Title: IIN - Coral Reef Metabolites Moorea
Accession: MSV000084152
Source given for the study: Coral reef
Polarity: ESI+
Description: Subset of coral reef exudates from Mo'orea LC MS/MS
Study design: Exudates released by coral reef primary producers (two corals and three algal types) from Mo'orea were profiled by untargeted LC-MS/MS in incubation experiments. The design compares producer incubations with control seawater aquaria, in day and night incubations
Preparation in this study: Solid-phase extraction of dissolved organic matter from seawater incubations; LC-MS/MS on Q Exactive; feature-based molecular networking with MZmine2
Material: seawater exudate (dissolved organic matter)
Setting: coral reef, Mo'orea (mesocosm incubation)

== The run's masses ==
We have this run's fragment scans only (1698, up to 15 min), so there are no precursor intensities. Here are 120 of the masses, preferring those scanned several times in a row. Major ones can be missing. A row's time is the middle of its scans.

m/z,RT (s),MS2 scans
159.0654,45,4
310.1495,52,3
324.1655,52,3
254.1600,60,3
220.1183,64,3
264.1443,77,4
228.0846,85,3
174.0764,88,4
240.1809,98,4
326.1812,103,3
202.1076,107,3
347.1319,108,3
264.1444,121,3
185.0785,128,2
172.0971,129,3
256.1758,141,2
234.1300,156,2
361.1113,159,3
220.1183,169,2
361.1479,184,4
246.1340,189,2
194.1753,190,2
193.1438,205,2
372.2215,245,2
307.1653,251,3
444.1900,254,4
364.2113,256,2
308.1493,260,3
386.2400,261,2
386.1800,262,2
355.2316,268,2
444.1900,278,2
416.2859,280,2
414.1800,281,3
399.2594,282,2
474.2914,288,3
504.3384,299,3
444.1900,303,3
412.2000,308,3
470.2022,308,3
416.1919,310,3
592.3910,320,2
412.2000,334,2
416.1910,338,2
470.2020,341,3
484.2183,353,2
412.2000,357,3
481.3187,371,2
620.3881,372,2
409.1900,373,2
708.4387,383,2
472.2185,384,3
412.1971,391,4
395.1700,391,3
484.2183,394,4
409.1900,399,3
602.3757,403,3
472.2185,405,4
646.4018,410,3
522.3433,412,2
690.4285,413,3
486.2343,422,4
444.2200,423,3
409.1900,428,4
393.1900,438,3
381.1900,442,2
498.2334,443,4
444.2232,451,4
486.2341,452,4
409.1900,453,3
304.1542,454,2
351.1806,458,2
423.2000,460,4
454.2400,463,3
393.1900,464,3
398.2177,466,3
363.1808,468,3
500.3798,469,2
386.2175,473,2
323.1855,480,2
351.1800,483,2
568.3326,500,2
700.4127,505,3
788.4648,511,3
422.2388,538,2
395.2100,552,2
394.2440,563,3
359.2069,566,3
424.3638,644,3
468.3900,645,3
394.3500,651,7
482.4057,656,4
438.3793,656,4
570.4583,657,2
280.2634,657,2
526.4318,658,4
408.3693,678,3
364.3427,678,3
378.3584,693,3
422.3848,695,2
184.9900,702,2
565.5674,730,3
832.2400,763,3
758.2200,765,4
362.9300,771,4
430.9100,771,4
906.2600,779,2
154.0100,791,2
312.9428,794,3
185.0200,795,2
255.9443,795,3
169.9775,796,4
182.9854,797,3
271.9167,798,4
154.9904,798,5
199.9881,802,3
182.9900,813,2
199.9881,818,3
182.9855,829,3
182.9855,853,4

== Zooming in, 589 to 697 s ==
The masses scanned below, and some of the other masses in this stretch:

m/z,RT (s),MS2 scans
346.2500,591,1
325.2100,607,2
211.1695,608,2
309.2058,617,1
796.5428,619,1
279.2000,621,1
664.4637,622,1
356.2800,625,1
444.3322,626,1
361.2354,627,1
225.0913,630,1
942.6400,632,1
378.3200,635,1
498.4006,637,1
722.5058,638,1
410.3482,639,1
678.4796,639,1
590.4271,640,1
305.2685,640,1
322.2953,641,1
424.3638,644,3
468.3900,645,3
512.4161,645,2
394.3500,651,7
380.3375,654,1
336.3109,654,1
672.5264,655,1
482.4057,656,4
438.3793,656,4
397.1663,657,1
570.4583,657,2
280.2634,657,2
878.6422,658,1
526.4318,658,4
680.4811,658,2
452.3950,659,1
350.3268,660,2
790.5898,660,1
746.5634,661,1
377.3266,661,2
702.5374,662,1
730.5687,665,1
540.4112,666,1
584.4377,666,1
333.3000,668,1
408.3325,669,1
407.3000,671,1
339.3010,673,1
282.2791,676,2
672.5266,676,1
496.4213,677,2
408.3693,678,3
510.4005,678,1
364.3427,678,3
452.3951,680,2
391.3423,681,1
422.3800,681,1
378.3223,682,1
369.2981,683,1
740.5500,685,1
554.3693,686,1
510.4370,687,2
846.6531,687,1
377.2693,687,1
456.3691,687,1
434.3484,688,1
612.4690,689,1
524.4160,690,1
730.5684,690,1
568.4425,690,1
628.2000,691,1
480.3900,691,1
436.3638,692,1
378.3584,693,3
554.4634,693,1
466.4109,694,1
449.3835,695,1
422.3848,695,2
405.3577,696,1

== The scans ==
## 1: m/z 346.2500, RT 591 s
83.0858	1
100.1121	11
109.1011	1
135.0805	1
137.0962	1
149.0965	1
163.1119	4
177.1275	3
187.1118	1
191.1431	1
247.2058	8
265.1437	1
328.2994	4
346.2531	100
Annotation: Fragments with one fitting formula: 163.1119 C11H15O+, 149.0965 C10H13O+, 137.0962 C9H13O+, 135.0805 C9H11O+, 109.1011 C8H13+, 100.1121 C6H14N+, 83.0858 C6H11+.

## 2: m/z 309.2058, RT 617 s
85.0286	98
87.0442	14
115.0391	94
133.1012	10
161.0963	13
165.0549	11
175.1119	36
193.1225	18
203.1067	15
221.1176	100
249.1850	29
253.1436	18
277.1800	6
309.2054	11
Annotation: Ion C18H29O4+, likely [M+H]+ of C18H28O4; structure open.
Fragment ions: 85.0286 = C4H5O2+; 87.0442 = C4H7O2+; 115.0391 = C5H7O3+; 133.1012 = C10H13+; 161.0963 = C11H13O+; 165.0549 = C9H9O3+; 175.1119 = C12H15O+; 193.1225 = C12H17O2+; 221.1176 = C13H17O3+ (loss of C5H12O); 249.1850 = C16H25O2+ (loss of C2H4O2); 253.1436 = C14H21O4+ (loss of C4H8); 277.1800 = C17H25O3+ (loss of CH4O); 309.2054 = C18H29O4+ precursor

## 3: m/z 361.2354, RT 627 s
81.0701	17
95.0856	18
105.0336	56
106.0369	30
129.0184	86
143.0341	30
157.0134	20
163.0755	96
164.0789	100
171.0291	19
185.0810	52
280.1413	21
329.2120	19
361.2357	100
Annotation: Best ion formula, uncertain: C20H34NaO4+.
Fragment ions: 81.0701 = C6H9+; 95.0856 = C7H11+; 105.0336 = C7H5O+; 129.0184 = C5H5O4+; 143.0341 = C6H7O4+; 163.0755 = C10H11O2+; 185.0810 = C9H13O4+; 361.2357 = C20H34NaO4+ precursor

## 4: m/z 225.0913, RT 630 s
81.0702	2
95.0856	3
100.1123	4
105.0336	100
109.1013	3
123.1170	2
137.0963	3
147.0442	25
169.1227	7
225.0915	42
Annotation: Likely Dibenzoylmethane, O=C(CC(=O)c1ccccc1)c1ccccc1 (C15H12O2, [M+H]+).
Structure candidates for C15H12O2 [M+H]+, most likely first: Dibenzoylmethane, O=C(CC(=O)c1ccccc1)c1ccccc1 0.75; other 0.25
Fragment ions: 105.0336 = C7H5O+ benzoyl; 147.0442 = C9H7O2+ (loss of C6H6); 225.0915 = C15H13O2+ precursor

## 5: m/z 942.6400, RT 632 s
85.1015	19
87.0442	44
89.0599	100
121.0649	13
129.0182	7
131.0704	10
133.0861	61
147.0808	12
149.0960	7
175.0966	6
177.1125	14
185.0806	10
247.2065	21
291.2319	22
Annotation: [M+NH4]+ of C47H88O17; a weak lead is CCCCCCCCCc1ccc(OCCOCCOCCOCCOCCOCCOCCOCCOCCOCCOCCOCCOCCOCCOCCOCCO)cc1 or something close to it.
Structure candidates for C47H88O17 [M+NH4]+, most likely first: CCCCCCCCCc1ccc(OCCOCCOCCOCCOCCOCCOCCOCCOCCOCCOCCOCCOCCOCCOCCOCCO)cc1 0.37; CCCCCCC(C)(C)c1ccc(OCCOCCOCCOCCOCCOCCOCCOCCOCCOCCOCCOCCOCCOCCOCCOCCO)cc1 0.07; CCCCCC(C)(CC)c1ccc(OCCOCCOCCOCCOCCOCCOCCOCCOCCOCCOCCOCCOCCOCCOCCOCCO)cc1 0.06; CCCC(C)(CC(C)C)c1ccc(OCCOCCOCCOCCOCCOCCOCCOCCOCCOCCOCCOCCOCCOCCOCCOCCO)cc1 0.06; other 0.44
Fragment ions: 85.1015 = C6H13+; 87.0442 = C4H7O2+; 89.0599 = C4H9O2+; 121.0649 = C8H9O+; 129.0182 = C5H5O4+; 131.0704 = C6H11O3+; 133.0861 = C6H13O3+; 147.0808 = C10H11O+; 149.0960 = C10H13O+; 175.0966 = C8H15O4+; 177.1125 = C8H17O4+; 185.0806 = C9H13O4+; 247.2065 = C17H27O+; 291.2319 = C19H31O2+

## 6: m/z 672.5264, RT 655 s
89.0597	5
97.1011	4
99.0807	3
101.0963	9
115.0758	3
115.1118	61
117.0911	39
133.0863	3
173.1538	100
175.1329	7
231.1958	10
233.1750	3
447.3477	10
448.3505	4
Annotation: Ion C34H74NO11+, likely [M+NH4]+ of C34H70O11; structure open. Likely class: Organooxygen compounds.
Structure candidates for C34H70O11 [M+NH4]+, most likely first: CCCCOC(C)COC(C)COC(C)COC(C)COC(C)COC(C)COC(C)COC(C)COC(C)COC(C)CO 0.15; CCCCOCC(C)OCC(C)OCC(C)OCC(C)OCC(C)OCC(C)OCC(C)OCC(C)OCC(C)OCC(C)O (in silico) 0.12; other 0.73
Fragment ions: 89.0597 = C4H9O2+; 97.1011 = C7H13+; 101.0963 = C6H13O+; 115.1118 = C7H15O+; 117.0911 = C6H13O2+; 173.1538 = C10H21O2+; 175.1329 = C9H19O3+; 231.1958 = C13H27O3+

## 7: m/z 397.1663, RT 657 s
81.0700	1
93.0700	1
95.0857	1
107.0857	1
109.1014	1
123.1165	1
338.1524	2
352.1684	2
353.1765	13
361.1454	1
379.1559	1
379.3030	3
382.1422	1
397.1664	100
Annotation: Ion C24H21N4O2+, likely [M+H]+ of C24H20N4O2; structure open.
Fragment ions: 81.0700 = C6H9+; 93.0700 = C7H9+; 95.0857 = C7H11+; 107.0857 = C8H11+; 109.1014 = C8H13+; 338.1524 = C22H18N4+•; 352.1684 = C23H20N4+•; 353.1765 = C23H21N4+ (loss of CO2); 361.1454 = C24H17N4+ (loss of 2 H2O); 379.1559 = C24H19N4O+ (loss of H2O); 397.1664 = C24H21N4O2+ precursor

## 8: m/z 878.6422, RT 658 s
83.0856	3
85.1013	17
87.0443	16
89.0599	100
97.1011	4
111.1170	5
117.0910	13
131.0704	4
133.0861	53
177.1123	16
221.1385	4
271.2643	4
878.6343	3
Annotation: [M+NH4]+ of C43H88O16; a weak lead is CCCCCCCCCCCCCOCCOCCOCCOCCOCCOCCOCCOCCOCCOCCOCCOCCOCCOCCOCCO or something close to it.
Structure candidates for C43H88O16 [M+NH4]+, most likely first: CCCCCCCCCCCCCOCCOCCOCCOCCOCCOCCOCCOCCOCCOCCOCCOCCOCCOCCOCCO 0.14; other 0.86
Fragment ions: 85.1013 = C6H13+; 87.0443 = C4H7O2+; 89.0599 = C4H9O2+; 111.1170 = C8H15+; 117.0910 = C6H13O2+; 131.0704 = C6H11O3+; 133.0861 = C6H13O3+; 177.1123 = C8H17O4+; 221.1385 = C10H21O5+; 878.6343 = C43H92NO16+ precursor

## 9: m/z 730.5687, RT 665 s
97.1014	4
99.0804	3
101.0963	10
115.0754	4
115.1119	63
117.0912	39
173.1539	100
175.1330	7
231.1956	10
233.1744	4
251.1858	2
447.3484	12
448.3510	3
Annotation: Ion C37H80NO12+, likely [M+NH4]+ of C37H76O12; structure open.
Structure candidates for C37H76O12 [M+NH4]+, most likely first: CCCCOCC(C)OCC(C)OCC(C)OCC(C)OCC(C)OCC(C)OCC(C)OCC(C)OCC(C)OCC(C)OCC(C)O 0.38; CCCCOC(C)COC(C)COC(C)COC(C)COC(C)COC(C)COC(C)COC(C)COC(C)COC(C)COC(C)CO 0.13; CCCCOCCCOCCCOCCCOCCCOCCCOCCCOCCCOCCCOCCCOCCCOCCCO 0.03; other 0.46
Fragment ions: 97.1014 = C7H13+; 101.0963 = C6H13O+; 115.1119 = C7H15O+; 117.0912 = C6H13O2+; 173.1539 = C10H21O2+; 175.1330 = C9H19O3+; 231.1956 = C13H27O3+

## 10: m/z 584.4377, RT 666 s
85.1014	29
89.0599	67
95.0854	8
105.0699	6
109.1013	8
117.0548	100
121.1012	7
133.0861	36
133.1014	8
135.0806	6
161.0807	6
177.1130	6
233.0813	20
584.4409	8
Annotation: [M+NH4]+ of C29H58O10; a weak lead is CCCCCCCCCCCCOCCOCCOCCOCCOCCOCCOCCOCC(=O)OC or something close to it.
Fragment ions: 85.1014 = C6H13+; 89.0599 = C4H9O2+; 95.0854 = C7H11+; 105.0699 = C8H9+; 109.1013 = C8H13+; 117.0548 = C5H9O3+; 121.1012 = C9H13+; 133.0861 = C6H13O3+; 133.1014 = C10H13+; 135.0806 = C9H11O+; 161.0807 = C7H13O4+; 177.1130 = C8H17O4+; 233.0813 = C13H13O4+; 584.4409 = C29H62NO10+ precursor

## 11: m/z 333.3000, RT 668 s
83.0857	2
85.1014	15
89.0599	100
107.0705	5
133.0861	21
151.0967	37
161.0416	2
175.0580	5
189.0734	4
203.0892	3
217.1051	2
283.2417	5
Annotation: The ion is C19H41O4+.
Fragment ions: 85.1014 = C6H13+; 107.0705 = C4H11O3+; 151.0967 = C6H15O4+

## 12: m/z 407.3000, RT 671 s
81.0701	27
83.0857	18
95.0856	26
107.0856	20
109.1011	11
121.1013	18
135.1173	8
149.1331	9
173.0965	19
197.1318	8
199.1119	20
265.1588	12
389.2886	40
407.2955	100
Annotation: Formula C21H42O7 ([M+H]+), rings plus double bonds: 1. No structure assigned.
Fragment ions: 81.0701 = C6H9+; 83.0857 = C6H11+; 95.0856 = C7H11+; 107.0856 = C8H11+; 109.1011 = C8H13+; 121.1013 = C9H13+; 135.1173 = C10H15+; 149.1331 = C11H17+; 173.0965 = C12H13O+; 197.1318 = C15H17+; 199.1119 = C14H15O+; 389.2886 = C21H41O6+ (loss of H2O)

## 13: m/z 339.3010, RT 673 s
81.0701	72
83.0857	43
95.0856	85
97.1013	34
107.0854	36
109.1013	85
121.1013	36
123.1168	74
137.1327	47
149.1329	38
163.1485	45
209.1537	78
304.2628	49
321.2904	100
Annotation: Ion C20H39N2O2+, likely [M+H]+ of C20H38N2O2; structure open.
Fragment ions: 81.0701 = C6H9+; 83.0857 = C6H11+; 95.0856 = C7H11+; 97.1013 = C7H13+; 107.0854 = C8H11+; 109.1013 = C8H13+; 121.1013 = C9H13+; 123.1168 = C9H15+; 137.1327 = C10H17+; 149.1329 = C11H17+; 163.1485 = C12H19+; 209.1537 = C13H21O2+; 304.2628 = C20H34NO+ (loss of H2O + NH3); 321.2904 = C20H37N2O+ (loss of H2O)

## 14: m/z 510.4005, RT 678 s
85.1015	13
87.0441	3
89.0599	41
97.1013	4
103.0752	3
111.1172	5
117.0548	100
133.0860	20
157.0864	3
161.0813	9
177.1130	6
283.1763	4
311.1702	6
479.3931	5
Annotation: [M+NH4]+ of C26H52O8; a weak lead is CCCCCCCCCCCCCOCCOCCOCCOCCOCCOCC(=O)OC or something close to it. Likely class: Carboxylic acids and derivatives.
Fragment ions: 85.1015 = C6H13+; 89.0599 = C4H9O2+; 97.1013 = C7H13+; 111.1172 = C8H15+; 117.0548 = C5H9O3+; 133.0860 = C6H13O3+; 161.0813 = C7H13O4+; 177.1130 = C8H17O4+; 311.1702 = C13H27O8+

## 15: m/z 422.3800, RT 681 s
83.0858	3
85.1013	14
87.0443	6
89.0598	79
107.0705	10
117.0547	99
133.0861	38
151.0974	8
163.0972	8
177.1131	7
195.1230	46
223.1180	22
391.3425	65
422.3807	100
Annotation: Fragments with one fitting formula: 133.0861 C6H13O3+, 117.0547 C5H9O3+, 107.0705 C4H11O3+, 89.0598 C4H9O2+, 87.0443 C4H7O2+, 85.1013 C6H13+. Commonly read as 133.0861 (polyethylene glycol unit), 89.0598 (polyethylene glycol unit), though other structures fit.

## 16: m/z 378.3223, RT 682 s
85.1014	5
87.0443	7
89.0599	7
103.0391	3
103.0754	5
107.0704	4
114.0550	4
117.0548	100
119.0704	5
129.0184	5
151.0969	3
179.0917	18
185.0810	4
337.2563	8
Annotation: [M+NH4]+ of C20H40O5; a weak lead is methyl 2-[2-(2-tridecoxyethoxy)ethoxy]acetate, CCCCCCCCCCCCCOCCOCCOCC(=O)OC or something close to it.
Fragment ions: 85.1014 = C6H13+; 87.0443 = C4H7O2+; 103.0754 = C5H11O2+; 107.0704 = C4H11O3+; 117.0548 = C5H9O3+; 119.0704 = C5H11O3+; 179.0917 = C7H15O5+

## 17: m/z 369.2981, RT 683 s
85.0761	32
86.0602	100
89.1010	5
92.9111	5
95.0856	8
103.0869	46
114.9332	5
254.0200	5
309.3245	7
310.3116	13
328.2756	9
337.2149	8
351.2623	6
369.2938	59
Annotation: The ion is C20H42NaO4+. Another ion of the same compound would help confirm this.

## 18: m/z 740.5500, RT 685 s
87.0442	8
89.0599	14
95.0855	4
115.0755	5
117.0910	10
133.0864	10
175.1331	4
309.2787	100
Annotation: Ion C38H78NO12+, likely [M+NH4]+ of C38H74O12; structure open. Likely class: Fatty Acyls.
Structure candidates for C38H74O12 [M+NH4]+, most likely first: CCCCCCCCC=CCCCCCCCC(=O)OCCOCCOCCOCCOCCOCCOCCOCCOCCOCCO (in silico) 0.22; other 0.78
Fragment ions: 87.0442 = C4H7O2+; 89.0599 = C4H9O2+; 115.0755 = C6H11O2+; 117.0910 = C6H13O2+; 133.0864 = C6H13O3+; 175.1331 = C9H19O3+; 309.2787 = C20H37O2+

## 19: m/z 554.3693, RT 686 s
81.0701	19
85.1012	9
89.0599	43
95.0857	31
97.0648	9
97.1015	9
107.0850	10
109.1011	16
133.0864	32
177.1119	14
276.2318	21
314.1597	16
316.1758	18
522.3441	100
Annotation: Ion C30H52NO8+, likely [M+H]+ of C30H51NO8; structure open.
Fragment ions: 81.0701 = C6H9+; 85.1012 = C6H13+; 95.0857 = C7H11+; 97.0648 = C6H9O+; 97.1015 = C7H13+; 107.0850 = C8H11+; 109.1011 = C8H13+; 276.2318 = C18H30NO+; 314.1597 = C15H24NO6+; 316.1758 = C15H26NO6+; 522.3441 = C29H48NO7+ (loss of CH4O)

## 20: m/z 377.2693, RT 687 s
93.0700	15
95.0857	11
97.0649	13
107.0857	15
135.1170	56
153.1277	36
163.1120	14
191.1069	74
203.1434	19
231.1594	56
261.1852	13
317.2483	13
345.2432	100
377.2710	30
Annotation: The ion is C23H37O4+.
Fragment ions: 93.0700 = C7H9+; 95.0857 = C7H11+; 97.0649 = C6H9O+; 107.0857 = C8H11+; 135.1170 = C10H15+; 153.1277 = C10H17O+; 163.1120 = C11H15O+; 191.1069 = C12H15O2+; 203.1434 = C14H19O+; 231.1594 = C12H23O4+; 261.1852 = C17H25O2+; 317.2483 = C21H33O2+ (loss of C2H4O2); 345.2432 = C22H33O3+ (loss of CH4O); 377.2710 = C23H37O4+ precursor

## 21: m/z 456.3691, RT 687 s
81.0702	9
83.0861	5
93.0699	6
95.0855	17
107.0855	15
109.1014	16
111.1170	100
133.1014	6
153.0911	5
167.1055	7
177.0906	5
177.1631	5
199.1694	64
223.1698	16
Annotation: Best ion formula, uncertain: C26H50NO5+.
Fragment ions: 81.0702 = C6H9+; 83.0861 = C6H11+; 93.0699 = C7H9+; 95.0855 = C7H11+; 107.0855 = C8H11+; 109.1014 = C8H13+; 111.1170 = C8H15+; 133.1014 = C10H13+; 153.0911 = C9H13O2+; 177.0906 = C11H13O2+; 177.1631 = C13H21+; 199.1694 = C12H23O2+; 223.1698 = C14H23O2+

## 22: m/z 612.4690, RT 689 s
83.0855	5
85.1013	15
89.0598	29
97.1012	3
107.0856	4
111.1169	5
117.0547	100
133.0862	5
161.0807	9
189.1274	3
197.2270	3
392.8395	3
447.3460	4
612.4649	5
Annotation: Ion C31H66NO10+, likely [M+NH4]+ of C31H62O10; structure open. Likely class: Carboxylic acids and derivatives.
Structure candidates for C31H62O10 [M+NH4]+, most likely first: CCCCCCCCCCCCCCOCCOCCOCCOCCOCCOCCOCCOCC(=O)OC (in silico) 0.20; other 0.80
Fragment ions: 83.0855 = C6H11+; 85.1013 = C6H13+; 89.0598 = C4H9O2+; 111.1169 = C8H15+; 117.0547 = C5H9O3+; 133.0862 = C6H13O3+; 161.0807 = C7H13O4+; 612.4649 = C31H66NO10+ precursor

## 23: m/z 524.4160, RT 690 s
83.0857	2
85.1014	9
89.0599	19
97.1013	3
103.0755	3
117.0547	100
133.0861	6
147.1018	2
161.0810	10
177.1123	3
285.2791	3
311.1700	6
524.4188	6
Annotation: Ion C27H58NO8+, likely [M+NH4]+ of C27H54O8; structure open. Likely class: Carboxylic acids and derivatives.
Structure candidates for C27H54O8 [M+NH4]+, most likely first: CCCCCCCCCCCCCCOCCOCCOCCOCCOCCOCC(=O)OC (in silico) 0.21; other 0.79
Fragment ions: 85.1014 = C6H13+; 117.0547 = C5H9O3+; 161.0810 = C7H13O4+; 311.1700 = C13H27O8+; 524.4188 = C27H58NO8+ precursor

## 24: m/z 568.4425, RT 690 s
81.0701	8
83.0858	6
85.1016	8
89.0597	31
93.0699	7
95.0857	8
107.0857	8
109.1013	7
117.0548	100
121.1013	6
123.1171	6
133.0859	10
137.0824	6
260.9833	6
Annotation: Ion C29H62NO9+, likely [M+NH4]+ of C29H58O9; structure open.
Structure candidates for C29H58O9 [M+NH4]+, most likely first: CCCCCCCCCCCCCCOCCOCCOCCOCCOCCOCCOCC(=O)OC (in silico) 0.21; other 0.79
Fragment ions: 81.0701 = C6H9+; 83.0858 = C6H11+; 85.1016 = C6H13+; 89.0597 = C4H9O2+; 93.0699 = C7H9+; 95.0857 = C7H11+; 107.0857 = C8H11+; 109.1013 = C8H13+; 117.0548 = C5H9O3+; 121.1013 = C9H13+; 123.1171 = C9H15+; 133.0859 = C6H13O3+

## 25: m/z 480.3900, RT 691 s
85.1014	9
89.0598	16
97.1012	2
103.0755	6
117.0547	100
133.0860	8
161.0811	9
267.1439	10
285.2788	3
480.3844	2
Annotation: Ion C25H54NO7+, likely [M+NH4]+ of C25H50O7; structure open.
Structure candidates for C25H50O7 [M+NH4]+, most likely first: CCCCCCCCCCCCCCOCCOCCOCCOCCOCC(=O)OC (in silico) 0.22; other 0.78
Fragment ions: 85.1014 = C6H13+; 103.0755 = C5H11O2+; 117.0547 = C5H9O3+; 161.0811 = C7H13O4+; 267.1439 = C11H23O7+; 480.3844 = C25H54NO7+ precursor

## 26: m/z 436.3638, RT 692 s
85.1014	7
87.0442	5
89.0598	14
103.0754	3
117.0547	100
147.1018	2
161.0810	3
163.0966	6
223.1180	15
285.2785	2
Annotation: Ion C23H50NO6+, likely [M+NH4]+ of C23H46O6; structure open.
Structure candidates for C23H46O6 [M+NH4]+, most likely first: CCCCCCCCCCCCCCOCCOCCOCCOCC(=O)OC (in silico) 0.20; other 0.80
Fragment ions: 85.1014 = C6H13+; 87.0442 = C4H7O2+; 117.0547 = C5H9O3+; 163.0966 = C7H15O4+; 223.1180 = C9H19O6+

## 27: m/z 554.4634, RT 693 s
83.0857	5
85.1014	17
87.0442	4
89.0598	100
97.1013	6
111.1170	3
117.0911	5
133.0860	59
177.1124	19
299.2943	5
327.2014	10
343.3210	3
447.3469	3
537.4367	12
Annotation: Level 3: related to the [M+NH4]+ ion of Polidocanol, CCCCCCCCCCCCOCCOCCOCCOCCOCCOCCOCCOCCOCCO, with -CH2O2 (-46.0055 Da). That gives C29H60O8 ([M+NH4]+). The formula is firmer than the structure.
Fragment ions: 83.0857 = C6H11+; 85.1014 = C6H13+; 87.0442 = C4H7O2+; 97.1013 = C7H13+; 111.1170 = C8H15+; 117.0911 = C6H13O2+; 327.2014 = C14H31O8+; 537.4367 = C29H61O8+ (loss of NH3)

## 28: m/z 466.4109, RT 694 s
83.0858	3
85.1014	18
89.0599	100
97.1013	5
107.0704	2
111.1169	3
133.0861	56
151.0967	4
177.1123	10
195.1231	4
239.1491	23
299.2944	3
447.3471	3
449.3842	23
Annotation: [M+NH4]+ of C25H52O6; a weak lead is CCCCCCCCCCCCCCCOCCOCCOCCOCCOCCO or something close to it. Likely class: Organooxygen compounds.
Fragment ions: 85.1014 = C6H13+; 97.1013 = C7H13+; 151.0967 = C6H15O4+; 239.1491 = C10H23O6+; 449.3842 = C25H53O6+ (loss of NH3)

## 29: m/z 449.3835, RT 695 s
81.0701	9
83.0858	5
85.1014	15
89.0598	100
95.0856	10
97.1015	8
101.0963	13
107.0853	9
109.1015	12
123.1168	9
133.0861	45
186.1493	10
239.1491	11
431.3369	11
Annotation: Elutes with scan 28, and the two masses fit one molecule, C25H52O6, as [M+NH4]+ there and [M+H]+ here. From this scan alone: Formula candidates: C25H53O6+ 0.54. The first would be C25H52O6 as [M+H]+. If C25H53O6+: fragment formulas: 239.1491 C10H23O6+, 123.1168 C9H15+, 109.1015 C8H13+, 107.0853 C8H11+, 101.0963 C6H13O+, 97.1015 C7H13+, 95.0856 C7H11+, 85.1014 C6H13+, 83.0858 C6H11+, 81.0701 C6H9+.

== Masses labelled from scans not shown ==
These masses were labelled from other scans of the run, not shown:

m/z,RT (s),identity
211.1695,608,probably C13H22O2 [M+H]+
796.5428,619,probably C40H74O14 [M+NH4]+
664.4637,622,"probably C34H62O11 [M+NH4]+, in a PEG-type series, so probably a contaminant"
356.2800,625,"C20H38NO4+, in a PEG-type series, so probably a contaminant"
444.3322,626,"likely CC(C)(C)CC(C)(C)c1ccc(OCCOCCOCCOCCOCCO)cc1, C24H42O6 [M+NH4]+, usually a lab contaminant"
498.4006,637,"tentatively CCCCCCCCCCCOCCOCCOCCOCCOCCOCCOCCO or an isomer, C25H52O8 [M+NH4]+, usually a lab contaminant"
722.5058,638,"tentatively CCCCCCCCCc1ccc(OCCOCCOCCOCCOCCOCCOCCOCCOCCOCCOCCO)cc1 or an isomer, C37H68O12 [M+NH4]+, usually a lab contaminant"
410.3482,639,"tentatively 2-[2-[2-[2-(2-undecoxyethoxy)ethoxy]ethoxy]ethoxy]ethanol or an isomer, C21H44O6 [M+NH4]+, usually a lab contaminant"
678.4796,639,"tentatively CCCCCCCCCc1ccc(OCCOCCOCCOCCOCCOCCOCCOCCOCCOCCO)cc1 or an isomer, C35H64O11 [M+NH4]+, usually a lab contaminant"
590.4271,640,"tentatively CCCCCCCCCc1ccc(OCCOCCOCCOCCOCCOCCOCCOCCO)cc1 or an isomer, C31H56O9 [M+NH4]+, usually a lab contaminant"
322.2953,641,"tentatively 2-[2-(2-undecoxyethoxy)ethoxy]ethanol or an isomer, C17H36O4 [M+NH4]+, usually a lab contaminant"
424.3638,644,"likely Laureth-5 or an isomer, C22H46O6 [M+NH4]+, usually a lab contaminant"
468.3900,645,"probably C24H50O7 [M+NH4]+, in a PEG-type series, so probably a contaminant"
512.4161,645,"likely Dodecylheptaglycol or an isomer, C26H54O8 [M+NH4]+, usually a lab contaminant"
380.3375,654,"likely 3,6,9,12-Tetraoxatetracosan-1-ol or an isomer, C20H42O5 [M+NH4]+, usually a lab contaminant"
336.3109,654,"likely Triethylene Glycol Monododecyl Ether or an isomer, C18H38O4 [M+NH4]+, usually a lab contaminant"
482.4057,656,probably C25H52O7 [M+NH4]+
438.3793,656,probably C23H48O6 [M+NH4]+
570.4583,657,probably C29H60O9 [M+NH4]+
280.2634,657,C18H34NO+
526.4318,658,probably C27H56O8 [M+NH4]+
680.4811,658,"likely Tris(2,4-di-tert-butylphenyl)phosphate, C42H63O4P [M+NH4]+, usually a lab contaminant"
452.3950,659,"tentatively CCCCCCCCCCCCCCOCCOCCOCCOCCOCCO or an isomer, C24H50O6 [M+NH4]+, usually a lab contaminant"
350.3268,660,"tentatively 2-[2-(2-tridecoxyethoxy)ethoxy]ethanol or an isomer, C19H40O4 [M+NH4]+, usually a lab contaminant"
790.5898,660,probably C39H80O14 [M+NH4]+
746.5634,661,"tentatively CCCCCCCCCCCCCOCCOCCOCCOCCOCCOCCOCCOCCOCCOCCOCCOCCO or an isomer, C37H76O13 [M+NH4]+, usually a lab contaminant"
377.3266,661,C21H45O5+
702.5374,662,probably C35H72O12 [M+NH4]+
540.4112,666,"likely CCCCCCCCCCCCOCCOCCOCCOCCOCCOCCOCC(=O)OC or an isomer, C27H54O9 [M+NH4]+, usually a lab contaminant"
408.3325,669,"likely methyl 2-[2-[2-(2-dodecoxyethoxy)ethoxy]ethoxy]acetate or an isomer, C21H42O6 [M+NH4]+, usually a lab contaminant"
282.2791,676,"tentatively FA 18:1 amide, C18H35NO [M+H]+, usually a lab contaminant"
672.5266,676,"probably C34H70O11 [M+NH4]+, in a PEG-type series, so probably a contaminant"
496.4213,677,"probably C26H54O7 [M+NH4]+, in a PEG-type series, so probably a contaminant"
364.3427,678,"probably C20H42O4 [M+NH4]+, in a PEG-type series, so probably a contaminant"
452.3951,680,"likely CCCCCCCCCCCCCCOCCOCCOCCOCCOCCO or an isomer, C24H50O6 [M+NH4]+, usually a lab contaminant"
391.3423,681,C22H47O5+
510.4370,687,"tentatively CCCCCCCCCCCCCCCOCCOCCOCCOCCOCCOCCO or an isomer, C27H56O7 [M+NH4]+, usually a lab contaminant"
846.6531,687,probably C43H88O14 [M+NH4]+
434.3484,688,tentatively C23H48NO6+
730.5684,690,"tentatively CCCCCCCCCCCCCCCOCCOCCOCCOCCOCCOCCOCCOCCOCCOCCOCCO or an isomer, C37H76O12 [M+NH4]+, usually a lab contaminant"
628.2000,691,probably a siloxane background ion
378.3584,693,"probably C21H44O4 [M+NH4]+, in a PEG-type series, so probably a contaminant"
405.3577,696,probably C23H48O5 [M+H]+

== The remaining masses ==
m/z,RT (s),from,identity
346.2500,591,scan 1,no label
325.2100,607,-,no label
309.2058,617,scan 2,probably C18H28O4 [M+H]+
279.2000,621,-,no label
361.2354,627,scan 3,tentatively C20H34NaO4+
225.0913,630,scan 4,"likely Dibenzoylmethane, C15H12O2 [M+H]+"
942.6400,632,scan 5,"tentatively CCCCCCCCCc1ccc(OCCOCCOCCOCCOCCOCCOCCOCCOCCOCCOCCOCCOCCOCCOCCOCCO)cc1 or an isomer, C47H88O17 [M+NH4]+, usually a lab contaminant"
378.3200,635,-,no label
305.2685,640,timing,"probably [M+H]+ of the molecule that gives 322.2953 (tentatively 2-[2-(2-undecoxyethoxy)ethoxy]ethanol or an isomer), usually a lab contaminant"
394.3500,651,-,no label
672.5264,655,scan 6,"probably C34H70O11 [M+NH4]+, in a PEG-type series, so probably a contaminant"
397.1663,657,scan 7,probably C24H20N4O2 [M+H]+
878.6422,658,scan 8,"tentatively CCCCCCCCCCCCCOCCOCCOCCOCCOCCOCCOCCOCCOCCOCCOCCOCCOCCOCCOCCO or an isomer, C43H88O16 [M+NH4]+, usually a lab contaminant"
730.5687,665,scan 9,probably C37H76O12 [M+NH4]+
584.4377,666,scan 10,"tentatively CCCCCCCCCCCCOCCOCCOCCOCCOCCOCCOCCOCC(=O)OC or an isomer, C29H58O10 [M+NH4]+, usually a lab contaminant"
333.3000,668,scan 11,C19H41O4+
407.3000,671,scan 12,probably C21H42O7 [M+H]+
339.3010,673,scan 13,probably C20H38N2O2 [M+H]+
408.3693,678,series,"likely a PEG-type polymer or detergent, one of a series with steps of C2H4O"
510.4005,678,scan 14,"tentatively CCCCCCCCCCCCCOCCOCCOCCOCCOCCOCC(=O)OC or an isomer, C26H52O8 [M+NH4]+, usually a lab contaminant"
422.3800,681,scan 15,no label
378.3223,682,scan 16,"tentatively methyl 2-[2-(2-tridecoxyethoxy)ethoxy]acetate or an isomer, C20H40O5 [M+NH4]+, usually a lab contaminant"
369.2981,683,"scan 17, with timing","probably [M+Na]+ of the molecule that gives 364.3427 (C20H42O4), in a PEG-type series, so probably a contaminant"
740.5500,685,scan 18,probably C38H74O12 [M+NH4]+
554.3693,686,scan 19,probably C30H51NO8 [M+H]+
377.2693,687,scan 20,C23H37O4+
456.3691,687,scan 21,tentatively C26H50NO5+
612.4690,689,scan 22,"probably C31H62O10 [M+NH4]+, in a PEG-type series, so probably a contaminant"
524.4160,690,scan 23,"probably C27H54O8 [M+NH4]+, in a PEG-type series, so probably a contaminant"
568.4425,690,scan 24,"probably C29H58O9 [M+NH4]+, in a PEG-type series, so probably a contaminant"
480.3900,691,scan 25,"probably C25H50O7 [M+NH4]+, in a PEG-type series, so probably a contaminant"
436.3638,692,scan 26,"probably C23H46O6 [M+NH4]+, in a PEG-type series, so probably a contaminant"
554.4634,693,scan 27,"probably C29H60O8 [M+NH4]+, in a PEG-type series, so probably a contaminant"
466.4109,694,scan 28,"tentatively CCCCCCCCCCCCCCCOCCOCCOCCOCCOCCO or an isomer, C25H52O6 [M+NH4]+, usually a lab contaminant"
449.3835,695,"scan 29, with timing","probably [M+H]+ of the molecule that gives 466.4109 (tentatively CCCCCCCCCCCCCCCOCCOCCOCCOCCOCCO or an isomer), usually a lab contaminant"
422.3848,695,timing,probably [M+NH4]+ of the molecule that gives 405.3577 (C23H48O5)

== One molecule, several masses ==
- At 641 s, 2 masses probably come from one molecule, tentatively 2-[2-(2-undecoxyethoxy)ethoxy]ethanol or an isomer (C17H36O4), usually a lab contaminant: 322.2953 [M+NH4]+ and 305.2685 [M+H]+.
- At 678 s, 2 masses probably come from one molecule, C20H42O4, in a PEG-type series, so probably a contaminant: 364.3427 [M+NH4]+ and 369.2981 [M+Na]+.
- At 694 s, 2 masses probably come from one molecule, tentatively CCCCCCCCCCCCCCCOCCOCCOCCOCCOCCO or an isomer (C25H52O6), usually a lab contaminant: 466.4109 [M+NH4]+ and 449.3835 [M+H]+.
- At 696 s, 2 masses probably come from one molecule, C23H48O5: 405.3577 [M+H]+ and 422.3848 [M+NH4]+.